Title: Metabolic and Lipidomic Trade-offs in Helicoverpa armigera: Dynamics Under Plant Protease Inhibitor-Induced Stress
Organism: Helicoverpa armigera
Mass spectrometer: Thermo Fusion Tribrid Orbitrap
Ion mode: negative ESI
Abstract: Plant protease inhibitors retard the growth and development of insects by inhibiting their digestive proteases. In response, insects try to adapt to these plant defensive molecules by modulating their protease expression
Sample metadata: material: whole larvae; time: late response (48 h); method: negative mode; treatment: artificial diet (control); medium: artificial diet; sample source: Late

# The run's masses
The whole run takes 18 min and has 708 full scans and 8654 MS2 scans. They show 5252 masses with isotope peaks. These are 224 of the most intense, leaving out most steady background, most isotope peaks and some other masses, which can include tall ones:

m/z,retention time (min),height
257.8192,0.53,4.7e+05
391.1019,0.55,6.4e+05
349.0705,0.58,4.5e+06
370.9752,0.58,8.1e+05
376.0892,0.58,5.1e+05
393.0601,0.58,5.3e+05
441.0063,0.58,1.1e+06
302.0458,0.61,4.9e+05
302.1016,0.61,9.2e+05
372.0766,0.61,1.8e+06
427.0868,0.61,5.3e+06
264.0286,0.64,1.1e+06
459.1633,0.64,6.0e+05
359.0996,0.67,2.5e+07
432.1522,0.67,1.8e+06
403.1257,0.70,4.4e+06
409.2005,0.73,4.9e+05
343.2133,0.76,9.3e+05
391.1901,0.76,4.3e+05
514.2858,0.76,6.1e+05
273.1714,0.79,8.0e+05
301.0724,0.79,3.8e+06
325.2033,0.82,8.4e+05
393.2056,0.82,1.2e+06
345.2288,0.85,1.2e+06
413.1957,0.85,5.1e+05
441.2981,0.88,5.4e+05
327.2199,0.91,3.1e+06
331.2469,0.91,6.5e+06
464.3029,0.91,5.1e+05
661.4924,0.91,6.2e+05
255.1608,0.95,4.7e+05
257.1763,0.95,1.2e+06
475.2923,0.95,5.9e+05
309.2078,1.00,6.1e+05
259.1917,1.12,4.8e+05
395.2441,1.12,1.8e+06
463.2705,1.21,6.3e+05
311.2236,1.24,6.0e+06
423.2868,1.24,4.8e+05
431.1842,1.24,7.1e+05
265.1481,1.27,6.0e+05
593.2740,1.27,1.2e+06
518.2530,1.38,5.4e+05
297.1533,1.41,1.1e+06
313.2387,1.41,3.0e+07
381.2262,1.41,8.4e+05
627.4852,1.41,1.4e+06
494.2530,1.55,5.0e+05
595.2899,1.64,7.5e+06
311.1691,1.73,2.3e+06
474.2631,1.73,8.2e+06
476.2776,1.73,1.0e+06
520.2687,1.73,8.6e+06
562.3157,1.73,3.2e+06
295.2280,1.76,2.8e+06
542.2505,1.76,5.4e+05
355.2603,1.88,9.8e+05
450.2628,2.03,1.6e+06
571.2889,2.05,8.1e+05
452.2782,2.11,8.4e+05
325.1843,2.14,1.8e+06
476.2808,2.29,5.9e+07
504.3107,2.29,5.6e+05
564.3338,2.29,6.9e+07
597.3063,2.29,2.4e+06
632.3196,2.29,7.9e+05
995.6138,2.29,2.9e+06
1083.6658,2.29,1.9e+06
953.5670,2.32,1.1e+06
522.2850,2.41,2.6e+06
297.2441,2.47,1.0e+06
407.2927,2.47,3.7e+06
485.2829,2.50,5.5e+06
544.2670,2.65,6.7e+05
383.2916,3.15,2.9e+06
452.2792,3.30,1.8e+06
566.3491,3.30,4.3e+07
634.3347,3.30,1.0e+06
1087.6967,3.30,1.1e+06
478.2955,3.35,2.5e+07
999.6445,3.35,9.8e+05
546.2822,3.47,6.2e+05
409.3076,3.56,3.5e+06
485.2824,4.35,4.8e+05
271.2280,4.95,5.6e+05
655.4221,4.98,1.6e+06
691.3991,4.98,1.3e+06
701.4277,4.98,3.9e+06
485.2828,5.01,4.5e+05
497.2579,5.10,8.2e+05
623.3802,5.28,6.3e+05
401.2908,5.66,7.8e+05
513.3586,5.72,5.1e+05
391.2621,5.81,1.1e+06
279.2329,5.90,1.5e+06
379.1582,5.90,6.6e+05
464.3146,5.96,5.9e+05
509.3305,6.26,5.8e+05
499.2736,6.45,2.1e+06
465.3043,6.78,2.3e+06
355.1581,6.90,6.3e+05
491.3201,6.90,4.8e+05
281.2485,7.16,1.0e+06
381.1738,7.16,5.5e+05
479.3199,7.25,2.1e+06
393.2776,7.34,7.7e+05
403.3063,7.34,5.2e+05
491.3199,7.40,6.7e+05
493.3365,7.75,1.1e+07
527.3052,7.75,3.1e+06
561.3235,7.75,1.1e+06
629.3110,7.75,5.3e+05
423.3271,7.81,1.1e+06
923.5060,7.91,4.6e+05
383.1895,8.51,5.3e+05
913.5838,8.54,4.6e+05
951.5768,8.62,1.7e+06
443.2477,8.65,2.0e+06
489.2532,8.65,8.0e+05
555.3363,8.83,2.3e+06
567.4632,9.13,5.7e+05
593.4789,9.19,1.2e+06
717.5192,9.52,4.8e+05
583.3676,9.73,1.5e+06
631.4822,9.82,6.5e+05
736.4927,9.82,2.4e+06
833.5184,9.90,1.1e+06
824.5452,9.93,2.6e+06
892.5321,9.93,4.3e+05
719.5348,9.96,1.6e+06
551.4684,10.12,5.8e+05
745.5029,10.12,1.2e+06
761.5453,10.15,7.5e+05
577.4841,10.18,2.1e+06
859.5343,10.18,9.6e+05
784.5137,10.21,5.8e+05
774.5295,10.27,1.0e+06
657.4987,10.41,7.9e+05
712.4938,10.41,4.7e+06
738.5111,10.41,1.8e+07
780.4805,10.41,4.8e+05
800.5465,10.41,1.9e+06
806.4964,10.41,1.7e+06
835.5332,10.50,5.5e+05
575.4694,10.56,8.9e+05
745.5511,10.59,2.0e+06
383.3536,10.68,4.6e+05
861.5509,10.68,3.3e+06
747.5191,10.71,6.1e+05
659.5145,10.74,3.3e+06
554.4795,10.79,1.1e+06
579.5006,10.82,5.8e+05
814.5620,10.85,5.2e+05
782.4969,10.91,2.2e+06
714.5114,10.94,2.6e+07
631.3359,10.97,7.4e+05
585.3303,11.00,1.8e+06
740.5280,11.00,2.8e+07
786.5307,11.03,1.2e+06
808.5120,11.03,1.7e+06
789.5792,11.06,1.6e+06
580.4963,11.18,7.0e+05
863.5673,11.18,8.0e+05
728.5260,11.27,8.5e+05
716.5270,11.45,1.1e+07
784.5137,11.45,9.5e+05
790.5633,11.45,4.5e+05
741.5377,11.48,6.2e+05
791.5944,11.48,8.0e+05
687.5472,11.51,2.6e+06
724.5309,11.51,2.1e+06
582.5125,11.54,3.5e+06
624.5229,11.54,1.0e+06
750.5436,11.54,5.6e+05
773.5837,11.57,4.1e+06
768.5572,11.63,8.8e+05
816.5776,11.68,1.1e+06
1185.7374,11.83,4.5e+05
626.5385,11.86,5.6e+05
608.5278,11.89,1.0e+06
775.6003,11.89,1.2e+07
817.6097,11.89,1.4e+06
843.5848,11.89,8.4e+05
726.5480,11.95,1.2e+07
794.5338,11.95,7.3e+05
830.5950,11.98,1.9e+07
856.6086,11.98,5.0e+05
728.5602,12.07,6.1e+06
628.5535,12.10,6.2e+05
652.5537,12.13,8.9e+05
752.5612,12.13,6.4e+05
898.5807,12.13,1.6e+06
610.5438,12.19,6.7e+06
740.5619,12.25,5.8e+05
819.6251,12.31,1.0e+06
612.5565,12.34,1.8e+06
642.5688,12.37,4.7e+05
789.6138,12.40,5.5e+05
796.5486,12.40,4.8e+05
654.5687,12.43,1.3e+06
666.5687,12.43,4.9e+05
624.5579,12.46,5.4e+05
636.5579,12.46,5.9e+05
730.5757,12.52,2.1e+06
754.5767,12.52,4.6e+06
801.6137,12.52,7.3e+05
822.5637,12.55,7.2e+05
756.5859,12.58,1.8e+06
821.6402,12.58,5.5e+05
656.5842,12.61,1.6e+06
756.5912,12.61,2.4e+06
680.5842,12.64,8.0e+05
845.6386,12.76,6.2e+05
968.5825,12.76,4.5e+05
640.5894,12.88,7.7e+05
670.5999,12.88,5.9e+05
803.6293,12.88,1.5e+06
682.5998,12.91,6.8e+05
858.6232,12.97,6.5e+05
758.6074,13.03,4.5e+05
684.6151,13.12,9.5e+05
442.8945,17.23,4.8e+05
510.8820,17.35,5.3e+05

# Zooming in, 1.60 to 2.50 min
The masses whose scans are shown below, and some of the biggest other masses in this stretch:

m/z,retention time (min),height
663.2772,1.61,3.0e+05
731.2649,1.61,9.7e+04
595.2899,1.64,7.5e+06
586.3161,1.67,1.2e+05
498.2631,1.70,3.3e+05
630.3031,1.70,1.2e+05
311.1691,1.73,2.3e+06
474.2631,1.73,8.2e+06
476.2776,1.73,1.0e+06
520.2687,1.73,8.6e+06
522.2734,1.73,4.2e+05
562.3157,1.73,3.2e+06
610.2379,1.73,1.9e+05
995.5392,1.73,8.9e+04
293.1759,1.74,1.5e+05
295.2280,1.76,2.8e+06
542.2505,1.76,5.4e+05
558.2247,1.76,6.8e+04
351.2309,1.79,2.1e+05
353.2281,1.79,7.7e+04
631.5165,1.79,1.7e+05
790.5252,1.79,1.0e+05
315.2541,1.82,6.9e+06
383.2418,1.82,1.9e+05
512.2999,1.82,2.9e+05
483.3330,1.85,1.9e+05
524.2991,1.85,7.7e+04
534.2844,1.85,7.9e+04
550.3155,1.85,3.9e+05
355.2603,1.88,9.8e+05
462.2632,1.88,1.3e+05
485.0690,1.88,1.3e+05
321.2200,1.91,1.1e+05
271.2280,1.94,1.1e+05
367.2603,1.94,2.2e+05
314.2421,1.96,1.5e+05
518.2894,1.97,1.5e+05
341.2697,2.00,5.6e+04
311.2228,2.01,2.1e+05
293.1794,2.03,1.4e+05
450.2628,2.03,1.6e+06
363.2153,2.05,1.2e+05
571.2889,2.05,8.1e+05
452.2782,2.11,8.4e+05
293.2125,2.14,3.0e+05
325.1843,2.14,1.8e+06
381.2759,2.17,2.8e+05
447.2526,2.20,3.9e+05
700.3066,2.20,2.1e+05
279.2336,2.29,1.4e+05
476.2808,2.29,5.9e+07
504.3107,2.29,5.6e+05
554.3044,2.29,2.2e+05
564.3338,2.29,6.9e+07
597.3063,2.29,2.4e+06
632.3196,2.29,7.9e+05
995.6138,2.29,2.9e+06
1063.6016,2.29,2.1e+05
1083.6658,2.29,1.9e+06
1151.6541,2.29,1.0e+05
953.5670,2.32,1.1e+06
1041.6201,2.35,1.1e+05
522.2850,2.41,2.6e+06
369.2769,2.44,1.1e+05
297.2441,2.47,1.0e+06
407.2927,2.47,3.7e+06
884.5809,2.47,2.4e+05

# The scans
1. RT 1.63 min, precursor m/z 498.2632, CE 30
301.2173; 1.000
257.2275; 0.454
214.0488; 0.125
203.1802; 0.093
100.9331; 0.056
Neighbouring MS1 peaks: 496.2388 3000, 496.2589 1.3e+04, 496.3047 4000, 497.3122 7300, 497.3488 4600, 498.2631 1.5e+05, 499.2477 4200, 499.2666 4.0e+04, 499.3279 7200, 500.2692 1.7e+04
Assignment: Level 3: LPE 20:5 | C25H42NO7P | [M-H]-.
Annotated peaks:
m/z 301.2173 C20H29O2-
m/z 257.2275 C19H29-
m/z 214.0488 C5H13NO6P-
m/z 203.1802 C15H23-

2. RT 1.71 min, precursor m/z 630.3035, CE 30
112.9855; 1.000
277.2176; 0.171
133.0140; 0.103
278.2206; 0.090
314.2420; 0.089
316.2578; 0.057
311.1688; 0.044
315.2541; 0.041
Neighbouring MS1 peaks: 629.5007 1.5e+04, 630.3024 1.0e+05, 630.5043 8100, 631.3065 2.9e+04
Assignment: Ion formula C28H50NNaO11P-; adduct and structure open. Another ion of the same compound would help confirm this. (p = 0.98).
Annotated peaks:
m/z 315.2541 C18H35O4-
m/z 277.2176 C18H29O2-
m/z 133.0140 C4H5O5-
m/z 112.9855 C2H2NaO4-

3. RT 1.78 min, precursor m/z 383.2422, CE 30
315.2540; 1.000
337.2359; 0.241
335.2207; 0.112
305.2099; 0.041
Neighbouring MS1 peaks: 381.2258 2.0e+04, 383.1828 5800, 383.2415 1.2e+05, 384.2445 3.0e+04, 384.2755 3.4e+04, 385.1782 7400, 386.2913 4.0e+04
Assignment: Ion formula C19H36NaO6-; adduct and structure open. (p = 0.98). Class: Fatty Acyls. Another ion of the same compound would help confirm this.
Annotated peaks:
m/z 337.2359 C18H34NaO4- (CH2O2 lost)
m/z 335.2207 C18H32NaO4- (CH4O2 lost)
m/z 315.2540 C18H35O4- (CHNaO2 lost)
m/z 305.2099 C17H30NaO3- (C2H6O3 lost)

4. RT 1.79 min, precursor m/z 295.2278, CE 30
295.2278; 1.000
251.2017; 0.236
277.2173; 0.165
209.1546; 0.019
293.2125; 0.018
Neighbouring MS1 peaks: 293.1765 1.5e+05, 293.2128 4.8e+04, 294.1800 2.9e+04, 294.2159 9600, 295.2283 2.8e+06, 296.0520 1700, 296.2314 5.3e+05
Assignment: Ion formula C18H31O3-; adduct and structure open. (p = 1.00).
Annotated peaks:
m/z 295.2278 precursor
m/z 277.2173 C18H29O2- (H2O lost)
m/z 251.2017 C16H27O2- (C2H4O lost)
m/z 209.1546 C13H21O2- (C5H10O lost)

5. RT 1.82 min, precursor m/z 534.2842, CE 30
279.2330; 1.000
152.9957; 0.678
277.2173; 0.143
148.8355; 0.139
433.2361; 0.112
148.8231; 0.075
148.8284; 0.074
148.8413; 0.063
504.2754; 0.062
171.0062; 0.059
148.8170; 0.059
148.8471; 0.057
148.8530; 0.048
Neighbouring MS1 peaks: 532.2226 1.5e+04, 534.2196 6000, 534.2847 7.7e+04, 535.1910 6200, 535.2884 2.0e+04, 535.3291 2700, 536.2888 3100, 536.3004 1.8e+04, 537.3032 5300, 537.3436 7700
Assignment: Ion formula C23H46NNaO9P-; adduct and structure open. Another ion of the same compound would help confirm this. (p = 0.90).
Annotated peaks:
m/z 279.2330 C18H31O2-
m/z 277.2173 C18H29O2-

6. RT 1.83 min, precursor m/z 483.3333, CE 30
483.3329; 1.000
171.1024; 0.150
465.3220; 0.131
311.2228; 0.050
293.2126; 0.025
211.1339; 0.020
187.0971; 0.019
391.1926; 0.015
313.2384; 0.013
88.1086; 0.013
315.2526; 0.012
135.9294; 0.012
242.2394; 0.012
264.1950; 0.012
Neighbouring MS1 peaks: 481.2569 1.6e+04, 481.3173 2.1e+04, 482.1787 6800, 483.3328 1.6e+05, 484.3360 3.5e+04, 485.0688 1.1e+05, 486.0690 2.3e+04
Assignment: Ion formula C27H47O7-; adduct and structure open. (p = 0.96).
Annotated peaks:
m/z 483.3329 precursor
m/z 465.3220 C27H45O6- (H2O lost)
m/z 315.2526 C18H35O4-
m/z 313.2384 C18H33O4-
m/z 311.2228 C18H31O4-
m/z 293.2126 C18H29O3-
m/z 211.1339 C12H19O3-
m/z 187.0971 C9H15O4-
m/z 171.1024 C9H15O3-

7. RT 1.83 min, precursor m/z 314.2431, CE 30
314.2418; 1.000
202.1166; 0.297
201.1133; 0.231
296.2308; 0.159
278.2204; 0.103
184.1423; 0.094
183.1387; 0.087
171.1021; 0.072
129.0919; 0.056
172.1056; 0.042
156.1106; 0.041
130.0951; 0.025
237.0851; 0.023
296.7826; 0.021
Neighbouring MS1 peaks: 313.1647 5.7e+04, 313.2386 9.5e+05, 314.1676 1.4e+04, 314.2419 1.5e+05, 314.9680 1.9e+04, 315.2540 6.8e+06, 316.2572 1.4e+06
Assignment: Ion formula C18H33O4-; adduct and structure open. What was isolated is the M+1 isotope of that ion.

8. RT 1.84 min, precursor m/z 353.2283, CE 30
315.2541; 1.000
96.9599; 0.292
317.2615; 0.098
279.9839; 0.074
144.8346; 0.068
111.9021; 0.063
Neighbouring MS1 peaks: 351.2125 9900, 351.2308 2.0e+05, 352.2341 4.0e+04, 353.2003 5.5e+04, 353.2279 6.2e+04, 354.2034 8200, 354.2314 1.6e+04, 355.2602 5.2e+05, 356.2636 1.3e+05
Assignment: Best ion formula, uncertain: C18H36ClO4-. What was isolated is the M+2 isotope of that ion. (p = 0.64)

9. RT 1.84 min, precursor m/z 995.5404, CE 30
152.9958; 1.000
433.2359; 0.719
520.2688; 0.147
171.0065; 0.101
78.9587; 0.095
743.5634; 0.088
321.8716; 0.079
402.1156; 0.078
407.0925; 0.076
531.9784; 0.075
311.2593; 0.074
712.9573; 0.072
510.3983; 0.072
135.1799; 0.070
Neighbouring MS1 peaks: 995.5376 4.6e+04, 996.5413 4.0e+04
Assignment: Best ion formula, uncertain: C47H85N2O16P2-. Another ion of the same compound would help confirm this. (p = 0.67).
Annotated peaks:
m/z 311.2593 C19H35O3-
m/z 171.0065 C3H8O6P-
m/z 152.9958 C3H6O5P-
m/z 78.9587 O3P-

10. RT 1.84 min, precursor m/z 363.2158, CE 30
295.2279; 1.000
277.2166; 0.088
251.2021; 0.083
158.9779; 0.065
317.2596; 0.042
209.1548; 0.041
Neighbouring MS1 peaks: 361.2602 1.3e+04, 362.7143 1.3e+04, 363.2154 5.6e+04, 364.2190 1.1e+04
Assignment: Best ion formula, uncertain: C19H32NaO5-. Another ion of the same compound would help confirm this. (p = 0.89).
Annotated peaks:
m/z 295.2279 C18H31O3- (CHNaO2 lost)
m/z 251.2021 C16H27O2-
m/z 209.1548 C13H21O2-

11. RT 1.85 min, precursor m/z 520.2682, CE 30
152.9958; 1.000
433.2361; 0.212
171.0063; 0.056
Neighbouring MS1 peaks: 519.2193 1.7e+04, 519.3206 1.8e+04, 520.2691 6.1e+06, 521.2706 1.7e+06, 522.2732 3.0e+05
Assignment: Ion formula C24H43NO9P-; adduct and structure open. (p = 1.00). Class: Glycerophospholipids.
Annotated peaks:
m/z 433.2361 C21H38O7P- (C3H5NO2 lost)
m/z 171.0063 C3H8O6P-
m/z 152.9958 C3H6O5P-

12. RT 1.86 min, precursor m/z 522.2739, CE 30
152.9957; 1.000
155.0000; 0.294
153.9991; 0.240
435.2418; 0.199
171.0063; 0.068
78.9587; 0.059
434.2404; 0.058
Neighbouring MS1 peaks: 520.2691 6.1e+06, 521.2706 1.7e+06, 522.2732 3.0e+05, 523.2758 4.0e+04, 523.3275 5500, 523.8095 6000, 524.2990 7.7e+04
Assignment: Candidate ion formulas, none certain: C24H46NO7P2- 0.34. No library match.

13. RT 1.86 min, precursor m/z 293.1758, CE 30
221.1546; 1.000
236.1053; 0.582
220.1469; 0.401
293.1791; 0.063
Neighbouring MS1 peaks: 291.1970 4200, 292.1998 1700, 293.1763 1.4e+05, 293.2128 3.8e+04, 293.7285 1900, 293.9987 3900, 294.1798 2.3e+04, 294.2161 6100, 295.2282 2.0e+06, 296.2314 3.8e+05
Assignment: Candidate ion formulas, none certain: C17H25O4- 0.90. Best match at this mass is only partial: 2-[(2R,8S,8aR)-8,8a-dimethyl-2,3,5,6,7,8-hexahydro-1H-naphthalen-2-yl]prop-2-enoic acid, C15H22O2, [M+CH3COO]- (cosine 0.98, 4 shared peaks).

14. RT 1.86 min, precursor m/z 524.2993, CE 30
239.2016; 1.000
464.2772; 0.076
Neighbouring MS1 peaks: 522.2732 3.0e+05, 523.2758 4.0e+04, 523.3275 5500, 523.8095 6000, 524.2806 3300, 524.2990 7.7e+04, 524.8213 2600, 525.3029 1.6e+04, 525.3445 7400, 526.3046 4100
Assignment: lysophosphatidylcholine; LPC 15:1; C23H46NO7P; [M+HCOO]-.
Annotated peaks:
m/z 464.2772 C22H43NO7P- (C2H4O2 lost)
m/z 239.2016 C15H27O2-

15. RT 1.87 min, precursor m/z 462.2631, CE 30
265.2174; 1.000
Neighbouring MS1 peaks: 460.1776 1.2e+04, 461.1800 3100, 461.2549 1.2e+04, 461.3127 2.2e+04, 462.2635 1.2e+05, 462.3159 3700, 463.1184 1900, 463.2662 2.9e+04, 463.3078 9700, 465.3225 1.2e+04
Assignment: [M-H]- of LPE 17:2, C22H42NO7P (rule-based lipid annotation).
Annotated peaks:
m/z 265.2174 C17H29O2-

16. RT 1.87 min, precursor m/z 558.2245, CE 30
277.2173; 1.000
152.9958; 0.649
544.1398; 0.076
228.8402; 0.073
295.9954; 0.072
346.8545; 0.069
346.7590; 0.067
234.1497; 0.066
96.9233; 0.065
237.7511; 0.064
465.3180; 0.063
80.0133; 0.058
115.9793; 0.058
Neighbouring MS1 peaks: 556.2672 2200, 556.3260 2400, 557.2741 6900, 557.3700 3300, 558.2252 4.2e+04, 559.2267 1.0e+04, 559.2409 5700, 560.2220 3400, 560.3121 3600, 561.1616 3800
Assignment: Candidate ion formulas, none certain: C22H42NO11P2- 0.53. If right, neutral C22H43NO11P2, [M-H]-. If C22H42NO11P2-: fragment formulas: 277.2173 C18H29O2-, 234.1497 C14H20NO2-, 152.9958 C3H6O5P-, 80.0133 C4H2NO-. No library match.

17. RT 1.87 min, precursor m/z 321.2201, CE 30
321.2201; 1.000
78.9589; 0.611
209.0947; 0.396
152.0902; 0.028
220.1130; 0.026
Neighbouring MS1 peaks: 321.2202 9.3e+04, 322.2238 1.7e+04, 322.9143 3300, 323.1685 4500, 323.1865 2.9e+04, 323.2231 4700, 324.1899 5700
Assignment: Likely formula C16H35O4P ([M-H]-, ion C16H34O4P-). (p = 0.97).
Chance of each structure for C16H35O4P [M-H]-:
16% Bis(2-ethylhexyl) phosphate, CCCCC(CC)COP(=O)(O)OCC(CC)CCCC
8% dioctyl hydrogen phosphate, CCCCCCCCOP(=O)(O)OCCCCCCCC
3% hexadecyl dihydrogen phosphate, CCCCCCCCCCCCCCCCOP(=O)(O)O
73% other
Annotated peaks:
m/z 321.2201 precursor
m/z 209.0947 C8H18O4P-
m/z 78.9589 O3P-

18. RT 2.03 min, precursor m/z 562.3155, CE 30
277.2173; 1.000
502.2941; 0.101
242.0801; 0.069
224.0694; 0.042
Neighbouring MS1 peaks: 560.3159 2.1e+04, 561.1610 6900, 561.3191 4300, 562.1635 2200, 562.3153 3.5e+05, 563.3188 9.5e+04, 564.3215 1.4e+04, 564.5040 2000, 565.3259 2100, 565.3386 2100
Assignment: LPC 18:3, C26H48NO7P, [M+HCOO]-; lysophosphatidylcholine by its class-specific fragments.
Annotated peaks:
m/z 502.2941 C25H45NO7P- (C2H4O2 lost)
m/z 277.2173 C18H29O2-
m/z 242.0801 C7H17NO6P-
m/z 224.0694 C7H15NO5P-

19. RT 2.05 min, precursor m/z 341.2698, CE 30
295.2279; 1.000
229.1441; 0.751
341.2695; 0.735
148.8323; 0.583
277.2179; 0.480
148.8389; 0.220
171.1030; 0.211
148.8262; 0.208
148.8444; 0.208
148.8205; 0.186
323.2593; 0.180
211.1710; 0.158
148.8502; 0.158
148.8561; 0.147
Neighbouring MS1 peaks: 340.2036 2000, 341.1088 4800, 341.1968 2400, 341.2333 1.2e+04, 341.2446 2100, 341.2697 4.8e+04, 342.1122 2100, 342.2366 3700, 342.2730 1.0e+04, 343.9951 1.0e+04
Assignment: Likely formula C20H38O4 ([M-H]-, ion C20H37O4-). (p = 0.98).
Chance of each structure for C20H38O4 [M-H]-:
18% 9-ethoxy-10-hydroxyoctadec-12-enoic acid, CCCCCC=CCC(O)C(CCCCCCCC(=O)O)OCC
8% 10-ethoxy-13-hydroxyoctadec-11-enoic acid, CCCCCC(O)C=CC(CCCCCCCCC(=O)O)OCC
4% 12-ethoxy-13-hydroxyoctadec-9-enoic acid, CCCCCC(O)C(CC=CCCCCCCCC(=O)O)OCC
70% other
Annotated peaks:
m/z 341.2695 precursor
m/z 323.2593 C20H35O3- (H2O lost)
m/z 295.2279 C18H31O3- (C2H6O lost)
m/z 277.2179 C18H29O2-
m/z 229.1441 C12H21O4-
m/z 211.1710 C13H23O2-
m/z 171.1030 C9H15O3-

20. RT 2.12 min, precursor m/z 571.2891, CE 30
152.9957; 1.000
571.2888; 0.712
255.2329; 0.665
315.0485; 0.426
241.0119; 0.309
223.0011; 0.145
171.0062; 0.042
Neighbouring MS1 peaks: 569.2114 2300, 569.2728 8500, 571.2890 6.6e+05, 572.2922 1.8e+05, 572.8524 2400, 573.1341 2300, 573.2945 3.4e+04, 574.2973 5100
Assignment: Level 3: LPI 16:0 | C25H49O12P | [M-H]-.
Annotated peaks:
m/z 571.2888 precursor
m/z 315.0485 C9H16O10P-
m/z 255.2329 C16H31O2-
m/z 241.0119 C6H10O8P-
m/z 223.0011 C6H8O7P-
m/z 171.0062 C3H8O6P-
m/z 152.9957 C3H6O5P-

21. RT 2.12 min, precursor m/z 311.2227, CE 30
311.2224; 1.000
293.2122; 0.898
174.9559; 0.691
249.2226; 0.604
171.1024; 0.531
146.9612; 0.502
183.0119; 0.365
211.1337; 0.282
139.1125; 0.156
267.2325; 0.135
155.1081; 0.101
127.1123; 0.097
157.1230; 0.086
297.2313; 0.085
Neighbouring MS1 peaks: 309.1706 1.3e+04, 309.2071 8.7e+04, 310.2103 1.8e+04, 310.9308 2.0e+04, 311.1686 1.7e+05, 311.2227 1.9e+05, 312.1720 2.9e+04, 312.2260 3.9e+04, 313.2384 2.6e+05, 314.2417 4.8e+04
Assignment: Ion formula C18H31O4-; adduct and structure open. (p = 1.00).
Annotated peaks:
m/z 311.2224 precursor
m/z 293.2122 C18H29O3- (H2O lost)
m/z 267.2325 C17H31O2- (CO2 lost)
m/z 249.2226 C17H29O- (CH2O3 lost)
m/z 211.1337 C12H19O3-
m/z 171.1024 C9H15O3-
m/z 157.1230 C9H17O2-
m/z 155.1081 C9H15O2-
m/z 139.1125 C9H15O-
m/z 127.1123 C8H15O-

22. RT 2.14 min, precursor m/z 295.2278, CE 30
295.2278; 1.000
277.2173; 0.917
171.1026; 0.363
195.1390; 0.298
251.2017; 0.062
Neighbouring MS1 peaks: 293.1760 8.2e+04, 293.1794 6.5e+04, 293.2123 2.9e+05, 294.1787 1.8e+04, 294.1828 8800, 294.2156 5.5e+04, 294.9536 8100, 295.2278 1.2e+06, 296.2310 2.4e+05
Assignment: Ion formula C18H31O3-; adduct and structure open. (p = 1.00).
Annotated peaks:
m/z 295.2278 precursor
m/z 277.2173 C18H29O2- (H2O lost)
m/z 251.2017 C16H27O2- (C2H4O lost)
m/z 195.1390 C12H19O2-
m/z 171.1026 C9H15O3-

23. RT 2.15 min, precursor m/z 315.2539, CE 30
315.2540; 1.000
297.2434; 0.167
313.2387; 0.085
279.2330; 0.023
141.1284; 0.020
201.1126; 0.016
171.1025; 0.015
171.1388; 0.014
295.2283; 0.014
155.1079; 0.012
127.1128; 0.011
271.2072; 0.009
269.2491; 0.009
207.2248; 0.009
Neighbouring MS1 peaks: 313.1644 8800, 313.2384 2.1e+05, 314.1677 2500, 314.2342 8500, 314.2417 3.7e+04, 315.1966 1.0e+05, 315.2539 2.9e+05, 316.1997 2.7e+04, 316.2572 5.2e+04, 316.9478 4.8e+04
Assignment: Formula C18H36O4, ion [M-H]-. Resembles 9,10-Dihydroxystearic acid (CCCCCCCCC(O)C(O)CCCCCCCC(=O)O) but not peak for peak; possibly an isomer. Shorthand FA 18:0;O2. Chain, branch and double-bond positions are not determined.
Annotated peaks:
m/z 315.2540 precursor
m/z 297.2434 C18H33O3- (H2O lost)
m/z 279.2330 C18H31O2- (2 H2O lost)
m/z 201.1126 C10H17O4-
m/z 171.1388 C10H19O2-
m/z 171.1025 C9H15O3-
m/z 155.1079 C9H15O2-
m/z 141.1284 C9H17O-
m/z 127.1128 C8H15O-

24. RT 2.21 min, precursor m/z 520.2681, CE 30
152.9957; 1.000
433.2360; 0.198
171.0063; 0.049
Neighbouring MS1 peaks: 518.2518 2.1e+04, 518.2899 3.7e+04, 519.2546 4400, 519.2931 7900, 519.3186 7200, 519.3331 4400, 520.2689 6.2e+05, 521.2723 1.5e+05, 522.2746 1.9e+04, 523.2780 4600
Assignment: C24H44NO9P, seen as [M-H]-: LPS 18:2.
Annotated peaks:
m/z 433.2360 C21H38O7P- (C3H5NO2 lost)
m/z 171.0063 C3H8O6P-
m/z 152.9957 C3H6O5P-

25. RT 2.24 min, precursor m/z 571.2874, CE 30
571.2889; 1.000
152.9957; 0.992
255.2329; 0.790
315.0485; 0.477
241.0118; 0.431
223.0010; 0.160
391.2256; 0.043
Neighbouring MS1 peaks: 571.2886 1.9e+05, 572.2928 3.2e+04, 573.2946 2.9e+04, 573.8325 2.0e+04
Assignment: LPI 16:0, C25H49O12P, [M-H]-; lysophosphatidylinositol by its class-specific fragments.
Annotated peaks:
m/z 571.2889 precursor
m/z 391.2256 C19H36O6P-
m/z 315.0485 C9H16O10P-
m/z 255.2329 C16H31O2-
m/z 241.0118 C6H10O8P-
m/z 223.0010 C6H8O7P-
m/z 152.9957 C3H6O5P-

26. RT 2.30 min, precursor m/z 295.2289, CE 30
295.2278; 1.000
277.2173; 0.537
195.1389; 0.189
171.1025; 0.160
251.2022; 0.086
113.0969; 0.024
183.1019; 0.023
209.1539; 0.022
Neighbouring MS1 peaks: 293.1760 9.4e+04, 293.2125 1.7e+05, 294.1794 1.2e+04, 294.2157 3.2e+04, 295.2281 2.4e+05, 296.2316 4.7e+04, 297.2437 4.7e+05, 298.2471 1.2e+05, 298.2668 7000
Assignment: Ion formula C18H31O3-; adduct and structure open. (p = 1.00).
Annotated peaks:
m/z 295.2278 precursor
m/z 277.2173 C18H29O2- (H2O lost)
m/z 251.2022 C16H27O2- (C2H4O lost)
m/z 209.1539 C13H21O2- (C5H10O lost)
m/z 195.1389 C12H19O2-
m/z 183.1019 C10H15O3-
m/z 171.1025 C9H15O3-
m/z 113.0969 C7H13O-

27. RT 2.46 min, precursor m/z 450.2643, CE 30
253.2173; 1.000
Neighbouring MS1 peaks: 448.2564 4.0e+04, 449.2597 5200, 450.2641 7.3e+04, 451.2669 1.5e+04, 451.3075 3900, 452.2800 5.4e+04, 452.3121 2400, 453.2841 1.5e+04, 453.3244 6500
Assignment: lysophosphatidylethanolamine; LPE 16:1; C21H42NO7P; [M-H]-.
Annotated peaks:
m/z 253.2173 C16H29O2-

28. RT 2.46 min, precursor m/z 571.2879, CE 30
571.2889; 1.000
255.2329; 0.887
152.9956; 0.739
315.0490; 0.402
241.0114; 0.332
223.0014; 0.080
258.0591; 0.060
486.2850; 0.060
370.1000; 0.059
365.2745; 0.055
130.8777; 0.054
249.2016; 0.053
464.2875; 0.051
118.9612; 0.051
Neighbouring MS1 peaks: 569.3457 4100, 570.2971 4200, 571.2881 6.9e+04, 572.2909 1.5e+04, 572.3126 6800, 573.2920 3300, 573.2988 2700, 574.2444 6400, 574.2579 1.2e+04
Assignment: Fragments are those of a lysophosphatidylinositol. Mass fits LPI 16:0, C25H49O12P, as [M-H]-. Branching and the place of the chain on the backbone are not determined.
Annotated peaks:
m/z 571.2889 precursor
m/z 315.0490 C9H16O10P-
m/z 255.2329 C16H31O2-
m/z 241.0114 C6H10O8P-
m/z 223.0014 C6H8O7P-
m/z 152.9956 C3H6O5P-

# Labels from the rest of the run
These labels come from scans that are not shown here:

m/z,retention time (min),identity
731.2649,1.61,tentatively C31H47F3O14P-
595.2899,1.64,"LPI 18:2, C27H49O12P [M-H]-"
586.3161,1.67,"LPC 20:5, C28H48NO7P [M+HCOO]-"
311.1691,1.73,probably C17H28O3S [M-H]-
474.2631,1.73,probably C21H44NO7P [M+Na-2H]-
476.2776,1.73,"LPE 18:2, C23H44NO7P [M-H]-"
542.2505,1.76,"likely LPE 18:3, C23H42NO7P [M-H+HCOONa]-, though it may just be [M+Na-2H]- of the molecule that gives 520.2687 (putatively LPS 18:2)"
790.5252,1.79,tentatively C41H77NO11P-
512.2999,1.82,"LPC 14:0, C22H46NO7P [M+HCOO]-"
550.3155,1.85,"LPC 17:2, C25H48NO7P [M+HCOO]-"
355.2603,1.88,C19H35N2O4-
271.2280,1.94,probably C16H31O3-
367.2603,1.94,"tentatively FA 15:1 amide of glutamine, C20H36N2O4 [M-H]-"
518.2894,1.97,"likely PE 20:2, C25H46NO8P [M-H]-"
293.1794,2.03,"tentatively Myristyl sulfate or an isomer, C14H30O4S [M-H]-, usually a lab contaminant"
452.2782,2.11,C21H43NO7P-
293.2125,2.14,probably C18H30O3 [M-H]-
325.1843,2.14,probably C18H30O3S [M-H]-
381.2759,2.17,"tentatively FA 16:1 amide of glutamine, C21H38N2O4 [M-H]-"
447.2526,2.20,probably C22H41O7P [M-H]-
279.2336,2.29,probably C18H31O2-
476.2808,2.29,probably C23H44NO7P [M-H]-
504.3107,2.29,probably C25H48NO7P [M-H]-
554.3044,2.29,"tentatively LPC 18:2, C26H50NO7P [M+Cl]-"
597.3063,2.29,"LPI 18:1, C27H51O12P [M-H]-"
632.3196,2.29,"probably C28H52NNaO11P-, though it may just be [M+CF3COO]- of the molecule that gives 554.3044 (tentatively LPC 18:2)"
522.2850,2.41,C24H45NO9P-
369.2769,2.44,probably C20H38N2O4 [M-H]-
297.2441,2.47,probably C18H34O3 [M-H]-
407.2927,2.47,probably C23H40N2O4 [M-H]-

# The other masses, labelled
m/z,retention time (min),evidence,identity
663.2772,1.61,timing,probably [M-H+HCOONa]- of the molecule that gives 595.2899 (LPI 18:2)
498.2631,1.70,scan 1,"LPE 20:5, C25H42NO7P [M-H]-"
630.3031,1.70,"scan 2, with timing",probably [M+HCOO+HCOONa]- of the molecule that gives 562.3157 (LPC 18:3)
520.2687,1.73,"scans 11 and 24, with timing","putatively LPS 18:2, C24H44NO9P [M-H]-, though it may just be [M-H+HCOONa]- of the molecule that gives 474.2631 (C21H44NO7P)"
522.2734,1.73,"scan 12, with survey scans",probably an isotope peak of 520.2687
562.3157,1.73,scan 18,"LPC 18:3, C26H48NO7P [M+HCOO]-"
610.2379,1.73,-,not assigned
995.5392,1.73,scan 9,tentatively C47H85N2O16P2-
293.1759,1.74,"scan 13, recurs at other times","not assigned (perhaps background, or a peak's tail)"
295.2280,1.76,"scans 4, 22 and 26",C18H31O3-
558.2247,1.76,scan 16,not assigned
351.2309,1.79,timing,"probably [M+Cl]- of the molecule that gives 315.2541 (tentatively 9,10-Dihydroxystearic acid or an isomer)"
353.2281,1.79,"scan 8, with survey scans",probably an isotope peak of 351.2309
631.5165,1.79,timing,"probably [2M-H]- of the molecule that gives 315.2541 (tentatively 9,10-Dihydroxystearic acid or an isomer)"
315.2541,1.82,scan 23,"tentatively 9,10-Dihydroxystearic acid or an isomer, C18H36O4 [M-H]-"
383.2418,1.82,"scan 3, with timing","probably [M-H+HCOONa]- of the molecule that gives 315.2541 (tentatively 9,10-Dihydroxystearic acid or an isomer)"
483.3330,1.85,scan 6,C27H47O7-
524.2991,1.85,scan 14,"LPC 15:1, C23H46NO7P [M+HCOO]-"
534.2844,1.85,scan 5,probably C23H46NNaO9P-
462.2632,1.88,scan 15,"LPE 17:2, C22H42NO7P [M-H]-"
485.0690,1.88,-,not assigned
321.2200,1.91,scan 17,probably C16H35O4P [M-H]-
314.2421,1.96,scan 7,perhaps an isotope peak of C18H33O4-
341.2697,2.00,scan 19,probably C20H38O4 [M-H]-
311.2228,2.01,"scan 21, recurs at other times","C18H31O4- (perhaps background, or a peak's tail)"
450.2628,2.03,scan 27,"LPE 16:1, C21H42NO7P [M-H]-"
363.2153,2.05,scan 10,tentatively C19H32NaO5-
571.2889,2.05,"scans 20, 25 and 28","LPI 16:0, C25H49O12P [M-H]-"
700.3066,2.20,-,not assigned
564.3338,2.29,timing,probably [M+HCOO]- of the molecule that gives 554.3044 (tentatively LPC 18:2)
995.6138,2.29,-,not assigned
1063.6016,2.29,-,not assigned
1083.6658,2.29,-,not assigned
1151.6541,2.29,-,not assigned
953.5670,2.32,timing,probably [2M-H]- of the molecule that gives 476.2808 (C23H44NO7P)
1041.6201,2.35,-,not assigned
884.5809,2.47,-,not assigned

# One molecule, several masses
- At 1.64 min, 2 masses probably come from one molecule, LPI 18:2 (C27H49O12P): 595.2899 [M-H]- and 663.2772 [M-H+HCOONa]-.
- At 1.73 min, 2 masses probably come from one molecule, LPC 18:3 (C26H48NO7P): 562.3157 [M+HCOO]- and 630.3031 [M+HCOO+HCOONa]-.
- At 1.82 min, 4 masses probably come from one molecule, tentatively 9,10-Dihydroxystearic acid or an isomer (C18H36O4): 315.2541 [M-H]-, 351.2309 [M+Cl]-, 383.2418 [M-H+HCOONa]- and 631.5165 [2M-H]-.
- At 2.29 min, 2 masses probably come from one molecule, tentatively LPC 18:2 (C26H50NO7P): 554.3044 [M+Cl]- and 564.3338 [M+HCOO]-.
- At 2.29 min, 2 masses probably come from one molecule, C23H44NO7P: 476.2808 [M-H]- and 953.5670 [2M-H]-.